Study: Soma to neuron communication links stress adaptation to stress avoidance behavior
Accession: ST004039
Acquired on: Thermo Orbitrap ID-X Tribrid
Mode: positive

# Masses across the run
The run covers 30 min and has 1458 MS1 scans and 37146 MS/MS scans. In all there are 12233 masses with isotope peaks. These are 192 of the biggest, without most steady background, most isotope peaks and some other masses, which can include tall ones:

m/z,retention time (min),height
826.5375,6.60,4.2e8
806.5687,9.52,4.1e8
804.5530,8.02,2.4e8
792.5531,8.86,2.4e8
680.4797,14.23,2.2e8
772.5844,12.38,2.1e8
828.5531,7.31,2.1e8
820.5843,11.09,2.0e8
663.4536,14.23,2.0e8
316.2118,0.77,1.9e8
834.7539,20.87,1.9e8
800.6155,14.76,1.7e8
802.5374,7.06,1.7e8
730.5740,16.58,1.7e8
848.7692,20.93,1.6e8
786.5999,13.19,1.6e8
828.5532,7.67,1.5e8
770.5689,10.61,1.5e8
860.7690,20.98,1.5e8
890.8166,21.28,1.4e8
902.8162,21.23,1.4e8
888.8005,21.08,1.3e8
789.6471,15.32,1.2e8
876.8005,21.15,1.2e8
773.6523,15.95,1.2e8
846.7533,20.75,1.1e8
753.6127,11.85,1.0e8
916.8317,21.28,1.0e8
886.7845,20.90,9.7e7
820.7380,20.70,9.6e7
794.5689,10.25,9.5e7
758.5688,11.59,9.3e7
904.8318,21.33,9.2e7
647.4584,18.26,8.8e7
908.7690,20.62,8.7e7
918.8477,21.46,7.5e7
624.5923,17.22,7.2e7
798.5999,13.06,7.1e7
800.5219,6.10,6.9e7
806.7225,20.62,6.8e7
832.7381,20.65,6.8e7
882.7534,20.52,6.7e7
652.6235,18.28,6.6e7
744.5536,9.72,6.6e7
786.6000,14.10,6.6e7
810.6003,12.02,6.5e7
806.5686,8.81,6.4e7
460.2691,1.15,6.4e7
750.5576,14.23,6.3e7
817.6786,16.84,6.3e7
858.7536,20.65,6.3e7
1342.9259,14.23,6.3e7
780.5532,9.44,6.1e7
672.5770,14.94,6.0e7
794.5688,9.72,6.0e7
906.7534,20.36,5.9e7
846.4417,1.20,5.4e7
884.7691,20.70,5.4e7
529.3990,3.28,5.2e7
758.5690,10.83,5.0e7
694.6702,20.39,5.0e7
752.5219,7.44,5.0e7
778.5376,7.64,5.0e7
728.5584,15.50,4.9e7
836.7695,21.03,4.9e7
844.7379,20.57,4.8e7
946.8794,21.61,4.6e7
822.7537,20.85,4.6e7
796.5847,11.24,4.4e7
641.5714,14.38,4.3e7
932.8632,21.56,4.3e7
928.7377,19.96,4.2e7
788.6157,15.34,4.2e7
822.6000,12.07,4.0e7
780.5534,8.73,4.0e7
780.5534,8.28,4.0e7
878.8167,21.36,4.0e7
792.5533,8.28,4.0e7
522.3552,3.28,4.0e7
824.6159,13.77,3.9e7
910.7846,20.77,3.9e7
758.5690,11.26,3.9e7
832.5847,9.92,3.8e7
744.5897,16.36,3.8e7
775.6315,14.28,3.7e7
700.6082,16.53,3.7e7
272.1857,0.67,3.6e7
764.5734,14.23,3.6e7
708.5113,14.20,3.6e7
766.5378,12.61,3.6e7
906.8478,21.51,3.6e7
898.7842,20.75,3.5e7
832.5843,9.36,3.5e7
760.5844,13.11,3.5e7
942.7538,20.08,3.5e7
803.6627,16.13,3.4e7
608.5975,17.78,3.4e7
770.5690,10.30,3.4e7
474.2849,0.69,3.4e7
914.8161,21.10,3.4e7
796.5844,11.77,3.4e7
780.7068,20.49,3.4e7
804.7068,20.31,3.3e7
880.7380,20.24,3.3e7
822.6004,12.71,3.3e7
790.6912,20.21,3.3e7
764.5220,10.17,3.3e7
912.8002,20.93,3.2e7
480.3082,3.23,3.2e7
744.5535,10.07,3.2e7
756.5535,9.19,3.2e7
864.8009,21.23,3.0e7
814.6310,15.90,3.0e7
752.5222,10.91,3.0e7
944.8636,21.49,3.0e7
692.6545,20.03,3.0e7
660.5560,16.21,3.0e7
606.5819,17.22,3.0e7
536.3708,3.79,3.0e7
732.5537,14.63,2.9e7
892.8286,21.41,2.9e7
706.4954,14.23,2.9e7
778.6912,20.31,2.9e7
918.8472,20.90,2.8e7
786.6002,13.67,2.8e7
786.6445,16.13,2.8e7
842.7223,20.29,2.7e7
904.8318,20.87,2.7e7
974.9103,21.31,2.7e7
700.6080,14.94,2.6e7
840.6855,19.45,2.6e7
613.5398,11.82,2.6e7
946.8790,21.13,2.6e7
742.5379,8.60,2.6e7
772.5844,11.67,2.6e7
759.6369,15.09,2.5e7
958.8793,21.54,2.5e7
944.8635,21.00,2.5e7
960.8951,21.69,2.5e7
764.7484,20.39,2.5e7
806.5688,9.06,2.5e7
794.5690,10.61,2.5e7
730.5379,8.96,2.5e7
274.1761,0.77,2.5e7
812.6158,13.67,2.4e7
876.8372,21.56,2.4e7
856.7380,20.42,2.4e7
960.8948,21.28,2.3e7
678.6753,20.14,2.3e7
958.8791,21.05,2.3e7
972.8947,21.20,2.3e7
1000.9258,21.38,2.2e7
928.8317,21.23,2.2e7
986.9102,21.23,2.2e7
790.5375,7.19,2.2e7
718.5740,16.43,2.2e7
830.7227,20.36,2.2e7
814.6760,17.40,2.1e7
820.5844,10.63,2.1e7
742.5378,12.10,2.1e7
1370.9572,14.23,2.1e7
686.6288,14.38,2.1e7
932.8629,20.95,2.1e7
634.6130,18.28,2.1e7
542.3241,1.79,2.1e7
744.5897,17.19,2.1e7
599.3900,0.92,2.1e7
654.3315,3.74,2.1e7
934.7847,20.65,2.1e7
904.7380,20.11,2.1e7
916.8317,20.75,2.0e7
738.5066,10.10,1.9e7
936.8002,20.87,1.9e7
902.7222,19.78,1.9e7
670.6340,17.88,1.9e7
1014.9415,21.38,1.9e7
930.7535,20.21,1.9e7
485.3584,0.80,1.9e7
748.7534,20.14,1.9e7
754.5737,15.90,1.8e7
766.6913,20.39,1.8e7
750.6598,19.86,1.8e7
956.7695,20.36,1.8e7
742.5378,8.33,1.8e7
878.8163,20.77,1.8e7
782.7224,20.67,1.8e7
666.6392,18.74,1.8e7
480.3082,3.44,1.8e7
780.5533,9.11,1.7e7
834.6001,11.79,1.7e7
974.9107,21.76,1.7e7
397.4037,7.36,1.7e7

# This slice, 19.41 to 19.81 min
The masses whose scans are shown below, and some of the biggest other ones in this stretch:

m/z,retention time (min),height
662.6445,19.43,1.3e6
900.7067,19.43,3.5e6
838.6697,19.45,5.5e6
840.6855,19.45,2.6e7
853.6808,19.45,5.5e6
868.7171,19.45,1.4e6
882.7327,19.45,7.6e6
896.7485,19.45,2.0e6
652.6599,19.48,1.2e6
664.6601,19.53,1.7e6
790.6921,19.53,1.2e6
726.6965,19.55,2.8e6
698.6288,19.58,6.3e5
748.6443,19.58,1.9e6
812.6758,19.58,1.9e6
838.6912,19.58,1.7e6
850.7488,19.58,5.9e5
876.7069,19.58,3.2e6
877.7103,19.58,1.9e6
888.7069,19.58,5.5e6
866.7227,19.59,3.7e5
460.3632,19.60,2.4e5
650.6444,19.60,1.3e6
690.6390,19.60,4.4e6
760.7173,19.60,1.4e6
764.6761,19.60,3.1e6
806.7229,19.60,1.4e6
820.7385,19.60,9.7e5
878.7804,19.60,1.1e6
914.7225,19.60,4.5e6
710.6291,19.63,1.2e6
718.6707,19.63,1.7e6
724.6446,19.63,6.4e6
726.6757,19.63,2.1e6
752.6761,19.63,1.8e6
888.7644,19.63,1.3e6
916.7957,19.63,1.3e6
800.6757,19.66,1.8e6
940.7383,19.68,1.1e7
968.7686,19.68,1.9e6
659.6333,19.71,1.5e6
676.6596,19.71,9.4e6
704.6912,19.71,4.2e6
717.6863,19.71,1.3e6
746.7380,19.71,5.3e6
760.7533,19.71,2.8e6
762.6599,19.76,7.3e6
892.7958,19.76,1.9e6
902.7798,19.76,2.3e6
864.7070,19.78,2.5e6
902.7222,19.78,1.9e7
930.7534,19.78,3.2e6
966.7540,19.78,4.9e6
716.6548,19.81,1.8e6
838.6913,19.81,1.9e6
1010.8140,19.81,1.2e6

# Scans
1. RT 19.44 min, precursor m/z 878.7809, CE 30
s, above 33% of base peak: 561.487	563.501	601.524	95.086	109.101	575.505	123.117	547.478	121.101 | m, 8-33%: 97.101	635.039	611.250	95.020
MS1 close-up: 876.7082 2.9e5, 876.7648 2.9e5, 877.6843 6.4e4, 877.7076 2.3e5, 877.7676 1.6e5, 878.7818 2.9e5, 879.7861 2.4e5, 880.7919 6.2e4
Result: Ion formula probably C54H104NO7+.
Peak formulas, by exact mass: 95.086 C7H11+; 97.101 C7H13+; 109.101 C8H13+; 121.101 C9H13+; 123.117 C9H15+; 561.487 C36H65O4+; 563.501 C36H67O4+

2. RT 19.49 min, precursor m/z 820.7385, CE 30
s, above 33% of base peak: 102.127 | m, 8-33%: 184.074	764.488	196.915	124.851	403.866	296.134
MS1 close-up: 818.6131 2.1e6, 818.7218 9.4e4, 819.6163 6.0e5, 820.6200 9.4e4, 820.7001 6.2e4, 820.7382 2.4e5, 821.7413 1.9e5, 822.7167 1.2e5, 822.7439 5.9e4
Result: Ion formula probably C51H98NO6+. A better scan would help confirm this. (p = 0.70)

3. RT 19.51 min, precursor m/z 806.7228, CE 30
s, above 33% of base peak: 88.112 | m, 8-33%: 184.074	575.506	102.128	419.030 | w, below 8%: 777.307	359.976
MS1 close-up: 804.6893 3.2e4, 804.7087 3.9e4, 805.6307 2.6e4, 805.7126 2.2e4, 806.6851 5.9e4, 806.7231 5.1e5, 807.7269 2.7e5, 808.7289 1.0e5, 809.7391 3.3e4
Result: The ion is C50H96NO6+. (p = 0.94)

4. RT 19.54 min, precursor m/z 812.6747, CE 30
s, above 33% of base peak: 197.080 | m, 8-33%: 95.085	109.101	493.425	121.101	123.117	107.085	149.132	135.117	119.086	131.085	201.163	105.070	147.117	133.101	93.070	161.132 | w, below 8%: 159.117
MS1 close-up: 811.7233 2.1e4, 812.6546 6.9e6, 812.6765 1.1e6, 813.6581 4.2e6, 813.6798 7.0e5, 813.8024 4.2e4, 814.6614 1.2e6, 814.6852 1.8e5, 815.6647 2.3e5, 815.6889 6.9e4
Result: Ion C51H90NO6+, likely [M+NH4]+ of C51H86O6; structure open. (p = 0.89) The spectrum may be mixed.
Peak formulas, by exact mass: 93.070 C7H9+; 95.085 C7H11+; 105.070 C8H9+; 107.085 C8H11+; 109.101 C8H13+; 119.086 C9H11+; 121.101 C9H13+; 123.117 C9H15+; 131.085 C10H11+; 133.101 C10H13+; 135.117 C10H15+; 147.117 C11H15+; 149.132 C11H17+; 159.117 C12H15+; 161.132 C12H17+; 197.080 C10H13O4+; 201.163 C15H21+; 493.425 C31H57O4+

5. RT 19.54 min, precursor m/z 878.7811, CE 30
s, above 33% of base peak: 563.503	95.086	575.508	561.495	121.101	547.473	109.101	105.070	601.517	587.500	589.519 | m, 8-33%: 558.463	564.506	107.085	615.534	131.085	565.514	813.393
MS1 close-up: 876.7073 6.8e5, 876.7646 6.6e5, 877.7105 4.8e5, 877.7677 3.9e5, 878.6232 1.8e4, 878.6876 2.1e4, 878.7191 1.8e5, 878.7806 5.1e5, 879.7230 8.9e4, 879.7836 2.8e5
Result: Ion formula probably C54H104NO7+. (p = 0.57).
Peak formulas, by exact mass: 95.086 C7H11+; 105.070 C8H9+; 107.085 C8H11+; 109.101 C8H13+; 121.101 C9H13+; 131.085 C10H11+; 563.503 C36H67O4+; 589.519 C38H69O4+

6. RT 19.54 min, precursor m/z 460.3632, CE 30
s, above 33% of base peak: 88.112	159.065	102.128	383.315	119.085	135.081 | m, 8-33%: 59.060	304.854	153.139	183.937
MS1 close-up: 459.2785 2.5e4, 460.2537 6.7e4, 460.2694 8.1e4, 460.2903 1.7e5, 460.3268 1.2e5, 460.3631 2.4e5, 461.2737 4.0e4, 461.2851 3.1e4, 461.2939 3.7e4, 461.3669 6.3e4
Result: The ion is C25H50NO6+. (p = 0.96).
Peak formulas, by exact mass: 119.085 C9H11+; 135.081 C9H11O+; 159.065 C7H11O4+; 383.315 C23H43O4+ (loss of C2H7NO2)

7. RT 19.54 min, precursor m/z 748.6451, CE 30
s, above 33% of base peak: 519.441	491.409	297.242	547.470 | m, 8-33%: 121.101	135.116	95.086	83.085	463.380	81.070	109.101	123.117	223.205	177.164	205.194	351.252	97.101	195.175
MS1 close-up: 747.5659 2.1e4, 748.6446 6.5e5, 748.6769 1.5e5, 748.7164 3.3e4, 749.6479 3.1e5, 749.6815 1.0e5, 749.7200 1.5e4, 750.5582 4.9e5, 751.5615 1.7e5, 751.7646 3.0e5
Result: Lipid: TG 43:3 (C46H82O6, [M+NH4]+).
Peak formulas, by exact mass: 81.070 C6H9+; 83.085 C6H11+; 95.086 C7H11+; 97.101 C7H13+; 109.101 C8H13+; 121.101 C9H13+; 123.117 C9H15+; 135.116 C10H15+; 177.164 C13H21+; 195.175 C13H23O+; 205.194 C15H25+; 223.205 C15H27O+; 297.242 C18H33O3+; 351.252 C21H35O4+; 491.409 C31H55O4+; 519.441 C33H59O4+; 547.470 C35H63O4+

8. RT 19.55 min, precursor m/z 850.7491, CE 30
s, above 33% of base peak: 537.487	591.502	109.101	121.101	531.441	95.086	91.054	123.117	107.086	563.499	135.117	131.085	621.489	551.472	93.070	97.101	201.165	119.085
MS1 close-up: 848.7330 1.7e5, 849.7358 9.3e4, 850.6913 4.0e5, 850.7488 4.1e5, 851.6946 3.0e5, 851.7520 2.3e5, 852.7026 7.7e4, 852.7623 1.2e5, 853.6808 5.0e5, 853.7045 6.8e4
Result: Ion formula probably C52H100NO7+. Another ion of the same compound would help confirm this. (p = 0.72).
Peak formulas, by exact mass: 91.054 C7H7+; 93.070 C7H9+; 95.086 C7H11+; 97.101 C7H13+; 107.086 C8H11+; 109.101 C8H13+; 119.085 C9H11+; 121.101 C9H13+; 123.117 C9H15+; 131.085 C10H11+; 135.117 C10H15+; 537.487 C34H65O4+

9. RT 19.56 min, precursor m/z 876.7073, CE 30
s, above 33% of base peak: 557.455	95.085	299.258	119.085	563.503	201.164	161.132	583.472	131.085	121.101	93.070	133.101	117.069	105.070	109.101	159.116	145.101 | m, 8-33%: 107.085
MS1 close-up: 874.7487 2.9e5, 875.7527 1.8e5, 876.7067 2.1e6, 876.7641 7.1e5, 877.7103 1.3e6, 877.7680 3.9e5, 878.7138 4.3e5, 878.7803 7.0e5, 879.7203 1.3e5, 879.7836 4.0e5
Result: Lipid: TG 53:9 (C56H90O6, [M+NH4]+).
Peak formulas, by exact mass: 93.070 C7H9+; 95.085 C7H11+; 105.070 C8H9+; 107.085 C8H11+; 109.101 C8H13+; 117.069 C9H9+; 119.085 C9H11+; 121.101 C9H13+; 131.085 C10H11+; 133.101 C10H13+; 145.101 C11H13+; 159.116 C12H15+; 161.132 C12H17+; 201.164 C15H21+; 299.258 C18H35O3+; 557.455 C36H61O4+; 563.503 C36H67O4+; 583.472 C38H63O4+

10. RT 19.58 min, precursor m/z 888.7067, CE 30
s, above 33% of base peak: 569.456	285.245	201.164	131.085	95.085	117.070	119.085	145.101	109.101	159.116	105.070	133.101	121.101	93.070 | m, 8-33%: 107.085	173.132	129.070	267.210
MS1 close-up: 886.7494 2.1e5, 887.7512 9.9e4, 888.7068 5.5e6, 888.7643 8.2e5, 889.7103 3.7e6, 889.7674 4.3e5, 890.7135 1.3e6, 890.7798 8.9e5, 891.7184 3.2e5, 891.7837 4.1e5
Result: The ion is C57H94NO6+. (p = 1.00).
Peak formulas, by exact mass: 93.070 C7H9+; 95.085 C7H11+; 105.070 C8H9+; 107.085 C8H11+; 109.101 C8H13+; 117.070 C9H9+; 119.085 C9H11+; 121.101 C9H13+; 129.070 C10H9+; 131.085 C10H11+; 133.101 C10H13+; 145.101 C11H13+; 159.116 C12H15+; 173.132 C13H17+; 201.164 C15H21+; 267.210 C20H27+; 285.245 C20H31N+•; 569.456 C37H61O4+

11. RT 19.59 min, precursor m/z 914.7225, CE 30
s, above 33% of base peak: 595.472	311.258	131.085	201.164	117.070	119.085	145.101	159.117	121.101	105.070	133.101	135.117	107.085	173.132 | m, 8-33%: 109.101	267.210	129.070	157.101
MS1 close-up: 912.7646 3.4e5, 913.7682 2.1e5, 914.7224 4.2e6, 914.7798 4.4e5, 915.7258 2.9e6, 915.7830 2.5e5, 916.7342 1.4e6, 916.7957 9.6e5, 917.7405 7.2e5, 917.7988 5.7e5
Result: [M+NH4]+ of TG 56:11, C59H92O6 (rule-based lipid annotation).
Peak formulas, by exact mass: 105.070 C8H9+; 107.085 C8H11+; 109.101 C8H13+; 117.070 C9H9+; 119.085 C9H11+; 121.101 C9H13+; 129.070 C10H9+; 131.085 C10H11+; 133.101 C10H13+; 135.117 C10H15+; 145.101 C11H13+; 157.101 C12H13+; 159.117 C12H15+; 173.132 C13H17+; 201.164 C15H21+; 267.210 C20H27+; 311.258 C19H35O3+; 595.472 C39H63O4+

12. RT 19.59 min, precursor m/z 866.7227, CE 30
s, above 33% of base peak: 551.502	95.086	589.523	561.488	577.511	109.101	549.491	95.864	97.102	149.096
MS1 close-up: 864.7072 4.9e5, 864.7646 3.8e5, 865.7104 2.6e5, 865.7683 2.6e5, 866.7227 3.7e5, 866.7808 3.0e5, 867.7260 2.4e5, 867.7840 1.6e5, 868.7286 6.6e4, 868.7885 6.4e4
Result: Ion formula probably C55H96NO6+.
Peak formulas, by exact mass: 95.086 C7H11+; 97.102 C7H13+; 109.101 C8H13+; 149.096 C10H13O+; 551.502 C35H67O4+; 561.488 C36H65O4+

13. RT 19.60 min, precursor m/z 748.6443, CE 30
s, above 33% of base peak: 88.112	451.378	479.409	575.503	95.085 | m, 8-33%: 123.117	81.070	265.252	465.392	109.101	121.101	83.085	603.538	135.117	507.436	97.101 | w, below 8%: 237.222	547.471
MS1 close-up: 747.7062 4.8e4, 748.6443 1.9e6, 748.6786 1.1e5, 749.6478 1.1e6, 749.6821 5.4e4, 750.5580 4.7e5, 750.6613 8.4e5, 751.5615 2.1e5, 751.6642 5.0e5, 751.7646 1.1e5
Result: The ion is C46H86NO6+. (p = 0.98).
Peak formulas, by exact mass: 81.070 C6H9+; 83.085 C6H11+; 95.085 C7H11+; 97.101 C7H13+; 109.101 C8H13+; 121.101 C9H13+; 123.117 C9H15+; 135.117 C10H15+; 265.252 C18H33O+; 451.378 C28H51O4+; 465.392 C29H53O4+; 479.409 C30H55O4+; 547.471 C35H63O4+; 575.503 C37H67O4+ (loss of C9H19NO2)

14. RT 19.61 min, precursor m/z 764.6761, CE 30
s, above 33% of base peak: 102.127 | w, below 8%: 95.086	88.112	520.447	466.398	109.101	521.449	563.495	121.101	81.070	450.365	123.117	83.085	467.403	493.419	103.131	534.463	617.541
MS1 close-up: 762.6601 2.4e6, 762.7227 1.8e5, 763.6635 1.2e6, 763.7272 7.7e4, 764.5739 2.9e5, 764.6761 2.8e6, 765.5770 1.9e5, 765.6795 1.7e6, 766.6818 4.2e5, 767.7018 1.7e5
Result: The ion is C47H90NO6+. (p = 0.90).
Peak formulas, by exact mass: 95.086 C7H11+

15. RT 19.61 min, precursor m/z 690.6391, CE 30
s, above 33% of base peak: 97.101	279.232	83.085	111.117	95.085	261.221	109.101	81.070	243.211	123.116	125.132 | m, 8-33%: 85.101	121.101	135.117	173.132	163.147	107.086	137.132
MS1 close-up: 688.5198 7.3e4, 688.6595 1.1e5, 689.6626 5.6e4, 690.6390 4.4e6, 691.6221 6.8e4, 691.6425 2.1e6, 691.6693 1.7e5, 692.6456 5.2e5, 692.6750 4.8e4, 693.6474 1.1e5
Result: The ion is C44H84NO4+. (p = 0.91).
Peak formulas, by exact mass: 81.070 C6H9+; 83.085 C6H11+; 85.101 C6H13+; 95.085 C7H11+; 97.101 C7H13+; 107.086 C8H11+; 109.101 C8H13+; 111.117 C8H15+; 121.101 C9H13+; 123.116 C9H15+; 125.132 C9H17+; 135.117 C10H15+; 137.132 C10H17+; 163.147 C12H19+; 173.132 C13H17+; 243.211 C18H27+; 261.221 C18H29O+; 279.232 C18H31O2+

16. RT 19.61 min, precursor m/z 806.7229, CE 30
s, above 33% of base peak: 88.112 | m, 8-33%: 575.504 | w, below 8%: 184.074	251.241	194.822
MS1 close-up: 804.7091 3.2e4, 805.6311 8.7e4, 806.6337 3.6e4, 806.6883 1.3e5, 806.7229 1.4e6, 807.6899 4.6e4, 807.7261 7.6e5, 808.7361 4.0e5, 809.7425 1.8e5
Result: The ion is C50H96NO6+. (p = 0.94).
Peak formulas, by exact mass: 575.504 C37H67O4+

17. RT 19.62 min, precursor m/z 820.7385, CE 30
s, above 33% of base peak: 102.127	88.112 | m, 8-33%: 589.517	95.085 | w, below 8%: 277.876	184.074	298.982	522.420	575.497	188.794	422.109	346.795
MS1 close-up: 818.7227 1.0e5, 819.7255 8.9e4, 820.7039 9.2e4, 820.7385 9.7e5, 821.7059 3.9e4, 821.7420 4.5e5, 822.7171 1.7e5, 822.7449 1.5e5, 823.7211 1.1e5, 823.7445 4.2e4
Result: Ion formula probably C51H98NO6+. (p = 0.75). Likely class: Glycerolipids.
Peak formulas, by exact mass: 95.085 C7H11+; 589.517 C38H69O4+

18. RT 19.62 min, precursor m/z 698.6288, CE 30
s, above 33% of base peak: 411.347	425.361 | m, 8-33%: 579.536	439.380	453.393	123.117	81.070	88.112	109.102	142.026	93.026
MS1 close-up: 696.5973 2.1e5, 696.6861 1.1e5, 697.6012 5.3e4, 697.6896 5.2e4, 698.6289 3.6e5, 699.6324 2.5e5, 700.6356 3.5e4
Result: The ion is C42H84NO6+. (p = 0.99).
Peak formulas, by exact mass: 81.070 C6H9+; 109.102 C8H13+; 123.117 C9H15+; 142.026 C6H6O4+•; 411.347 C25H47O4+; 425.361 C26H49O4+; 453.393 C28H53O4+; 579.536 C40H69NO+•

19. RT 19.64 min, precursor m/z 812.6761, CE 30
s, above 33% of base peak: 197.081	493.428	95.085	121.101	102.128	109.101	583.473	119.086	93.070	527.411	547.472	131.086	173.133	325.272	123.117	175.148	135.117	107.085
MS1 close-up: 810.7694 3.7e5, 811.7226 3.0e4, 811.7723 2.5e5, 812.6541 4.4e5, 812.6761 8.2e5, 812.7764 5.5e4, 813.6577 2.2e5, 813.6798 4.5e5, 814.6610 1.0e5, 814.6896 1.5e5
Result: The ion is C51H90NO6+. (p = 1.00).
Peak formulas, by exact mass: 93.070 C7H9+; 95.085 C7H11+; 107.085 C8H11+; 109.101 C8H13+; 119.086 C9H11+; 121.101 C9H13+; 123.117 C9H15+; 131.086 C10H11+; 135.117 C10H15+; 175.148 C13H19+; 197.081 C10H13O4+; 325.272 C20H37O3+; 493.428 C34H55NO+•; 547.472 C35H63O4+; 583.473 C38H63O4+

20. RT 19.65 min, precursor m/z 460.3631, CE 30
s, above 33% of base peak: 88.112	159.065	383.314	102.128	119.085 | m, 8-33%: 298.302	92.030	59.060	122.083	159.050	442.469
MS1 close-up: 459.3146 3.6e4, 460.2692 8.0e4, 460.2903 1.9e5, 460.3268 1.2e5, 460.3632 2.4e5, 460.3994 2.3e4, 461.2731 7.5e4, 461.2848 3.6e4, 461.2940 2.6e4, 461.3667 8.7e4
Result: The ion is C25H50NO6+. (p = 0.96).
Peak formulas, by exact mass: 119.085 C9H11+; 159.065 C7H11O4+; 383.314 C23H43O4+ (loss of C2H7NO2)

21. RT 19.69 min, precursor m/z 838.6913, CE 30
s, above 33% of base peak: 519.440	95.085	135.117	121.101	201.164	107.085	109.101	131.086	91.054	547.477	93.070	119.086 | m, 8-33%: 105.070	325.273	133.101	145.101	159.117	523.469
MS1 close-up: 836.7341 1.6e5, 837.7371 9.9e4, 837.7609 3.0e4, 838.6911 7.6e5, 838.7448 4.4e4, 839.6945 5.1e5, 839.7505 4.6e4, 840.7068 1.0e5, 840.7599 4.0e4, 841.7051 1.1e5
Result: Ion C53H92NO6+, likely [M+NH4]+ of C53H88O6; structure open. (p = 0.96).
Peak formulas, by exact mass: 91.054 C7H7+; 93.070 C7H9+; 95.085 C7H11+; 105.070 C8H9+; 107.085 C8H11+; 109.101 C8H13+; 119.086 C9H11+; 121.101 C9H13+; 131.086 C10H11+; 133.101 C10H13+; 135.117 C10H15+; 145.101 C11H13+; 159.117 C12H15+; 201.164 C15H21+; 325.273 C20H37O3+; 519.440 C33H59O4+

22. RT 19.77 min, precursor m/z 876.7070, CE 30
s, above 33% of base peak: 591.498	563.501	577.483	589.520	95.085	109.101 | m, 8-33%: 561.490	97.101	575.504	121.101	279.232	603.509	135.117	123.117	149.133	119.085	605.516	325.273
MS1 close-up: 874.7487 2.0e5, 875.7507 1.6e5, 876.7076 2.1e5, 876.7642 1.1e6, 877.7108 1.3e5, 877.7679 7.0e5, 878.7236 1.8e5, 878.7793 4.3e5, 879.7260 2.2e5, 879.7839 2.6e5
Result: Ion formula probably C56H94NO6+. (p = 0.76) The spectrum may be mixed.
Peak formulas, by exact mass: 95.085 C7H11+; 97.101 C7H13+; 109.101 C8H13+; 119.085 C9H11+; 121.101 C9H13+; 123.117 C9H15+; 135.117 C10H15+; 279.232 C18H31O2+; 325.273 C20H37O3+; 561.490 C39H63NO+•; 563.501 C36H67O4+; 575.504 C40H65NO+•; 577.483 C36H65O5+; 589.520 C41H67NO+•; 591.498 C37H67O5+; 605.516 C41H67NO2+•

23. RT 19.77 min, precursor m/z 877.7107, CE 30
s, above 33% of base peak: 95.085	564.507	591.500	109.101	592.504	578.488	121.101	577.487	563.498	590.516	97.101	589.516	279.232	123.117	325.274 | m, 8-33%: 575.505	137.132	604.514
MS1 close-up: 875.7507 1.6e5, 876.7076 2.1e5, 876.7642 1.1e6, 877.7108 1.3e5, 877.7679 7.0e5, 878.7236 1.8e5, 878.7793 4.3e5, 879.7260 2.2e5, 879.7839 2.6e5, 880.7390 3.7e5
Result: Ion formula probably C56H94NO6+. What was isolated is the M+1 isotope of that ion. (p = 0.75) The spectrum may be mixed.

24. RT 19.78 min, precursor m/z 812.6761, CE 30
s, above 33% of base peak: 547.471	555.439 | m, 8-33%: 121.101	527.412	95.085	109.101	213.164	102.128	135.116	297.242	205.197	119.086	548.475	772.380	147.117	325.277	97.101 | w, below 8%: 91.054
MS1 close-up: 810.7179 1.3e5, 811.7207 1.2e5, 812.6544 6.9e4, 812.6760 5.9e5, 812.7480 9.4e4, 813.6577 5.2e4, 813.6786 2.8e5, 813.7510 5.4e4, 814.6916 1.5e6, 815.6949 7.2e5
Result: Ion formula probably C51H90NO6+.
Peak formulas, by exact mass: 91.054 C7H7+; 95.085 C7H11+; 97.101 C7H13+; 109.101 C8H13+; 119.086 C9H11+; 121.101 C9H13+; 135.116 C10H15+; 147.117 C11H15+; 213.164 C16H21+; 297.242 C18H33O3+; 547.471 C35H63O4+; 555.439 C36H59O4+

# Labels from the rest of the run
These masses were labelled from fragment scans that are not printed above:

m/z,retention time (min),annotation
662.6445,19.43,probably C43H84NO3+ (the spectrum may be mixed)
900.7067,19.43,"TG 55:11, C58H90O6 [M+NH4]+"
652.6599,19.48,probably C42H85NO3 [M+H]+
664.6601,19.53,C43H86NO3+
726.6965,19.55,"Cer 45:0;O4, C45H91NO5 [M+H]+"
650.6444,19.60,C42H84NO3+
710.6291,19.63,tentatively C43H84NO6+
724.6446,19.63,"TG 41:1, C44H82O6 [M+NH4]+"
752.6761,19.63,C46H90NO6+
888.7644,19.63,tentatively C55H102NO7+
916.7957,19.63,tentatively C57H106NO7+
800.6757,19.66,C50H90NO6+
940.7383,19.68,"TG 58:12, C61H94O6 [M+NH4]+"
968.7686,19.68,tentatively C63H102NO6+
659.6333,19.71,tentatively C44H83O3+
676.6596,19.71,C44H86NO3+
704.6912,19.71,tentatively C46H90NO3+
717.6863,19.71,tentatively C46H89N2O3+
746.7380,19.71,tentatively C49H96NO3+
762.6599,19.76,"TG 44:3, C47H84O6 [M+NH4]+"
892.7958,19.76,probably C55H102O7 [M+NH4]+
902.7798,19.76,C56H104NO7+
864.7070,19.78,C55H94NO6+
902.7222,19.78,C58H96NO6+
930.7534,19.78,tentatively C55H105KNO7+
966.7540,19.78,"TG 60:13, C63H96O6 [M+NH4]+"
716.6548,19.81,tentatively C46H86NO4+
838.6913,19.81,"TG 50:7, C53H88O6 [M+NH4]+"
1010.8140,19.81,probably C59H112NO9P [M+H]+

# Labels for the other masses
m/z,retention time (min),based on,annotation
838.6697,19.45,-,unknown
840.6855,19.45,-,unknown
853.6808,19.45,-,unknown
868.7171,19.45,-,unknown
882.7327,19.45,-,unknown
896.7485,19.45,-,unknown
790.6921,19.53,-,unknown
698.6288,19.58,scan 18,C42H84NO6+
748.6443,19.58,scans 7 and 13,"TG 43:3, C46H82O6 [M+NH4]+"
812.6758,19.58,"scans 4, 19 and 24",probably C51H86O6 [M+NH4]+ (the spectrum may be mixed)
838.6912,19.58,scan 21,probably C53H88O6 [M+NH4]+
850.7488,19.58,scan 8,tentatively C52H100NO7+
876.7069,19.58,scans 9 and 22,"TG 53:9, C56H90O6 [M+NH4]+"
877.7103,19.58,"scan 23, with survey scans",probably an isotope peak of 876.7069
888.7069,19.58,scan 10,C57H94NO6+
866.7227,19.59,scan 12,tentatively C55H96NO6+
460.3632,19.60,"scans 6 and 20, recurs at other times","C25H50NO6+ (perhaps background, or a peak's tail)"
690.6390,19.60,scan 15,C44H84NO4+
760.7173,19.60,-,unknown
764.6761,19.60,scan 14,C47H90NO6+
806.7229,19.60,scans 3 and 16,C50H96NO6+
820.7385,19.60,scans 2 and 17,tentatively C51H98NO6+
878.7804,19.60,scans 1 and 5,tentatively C54H104NO7+
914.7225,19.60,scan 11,"TG 56:11, C59H92O6 [M+NH4]+"
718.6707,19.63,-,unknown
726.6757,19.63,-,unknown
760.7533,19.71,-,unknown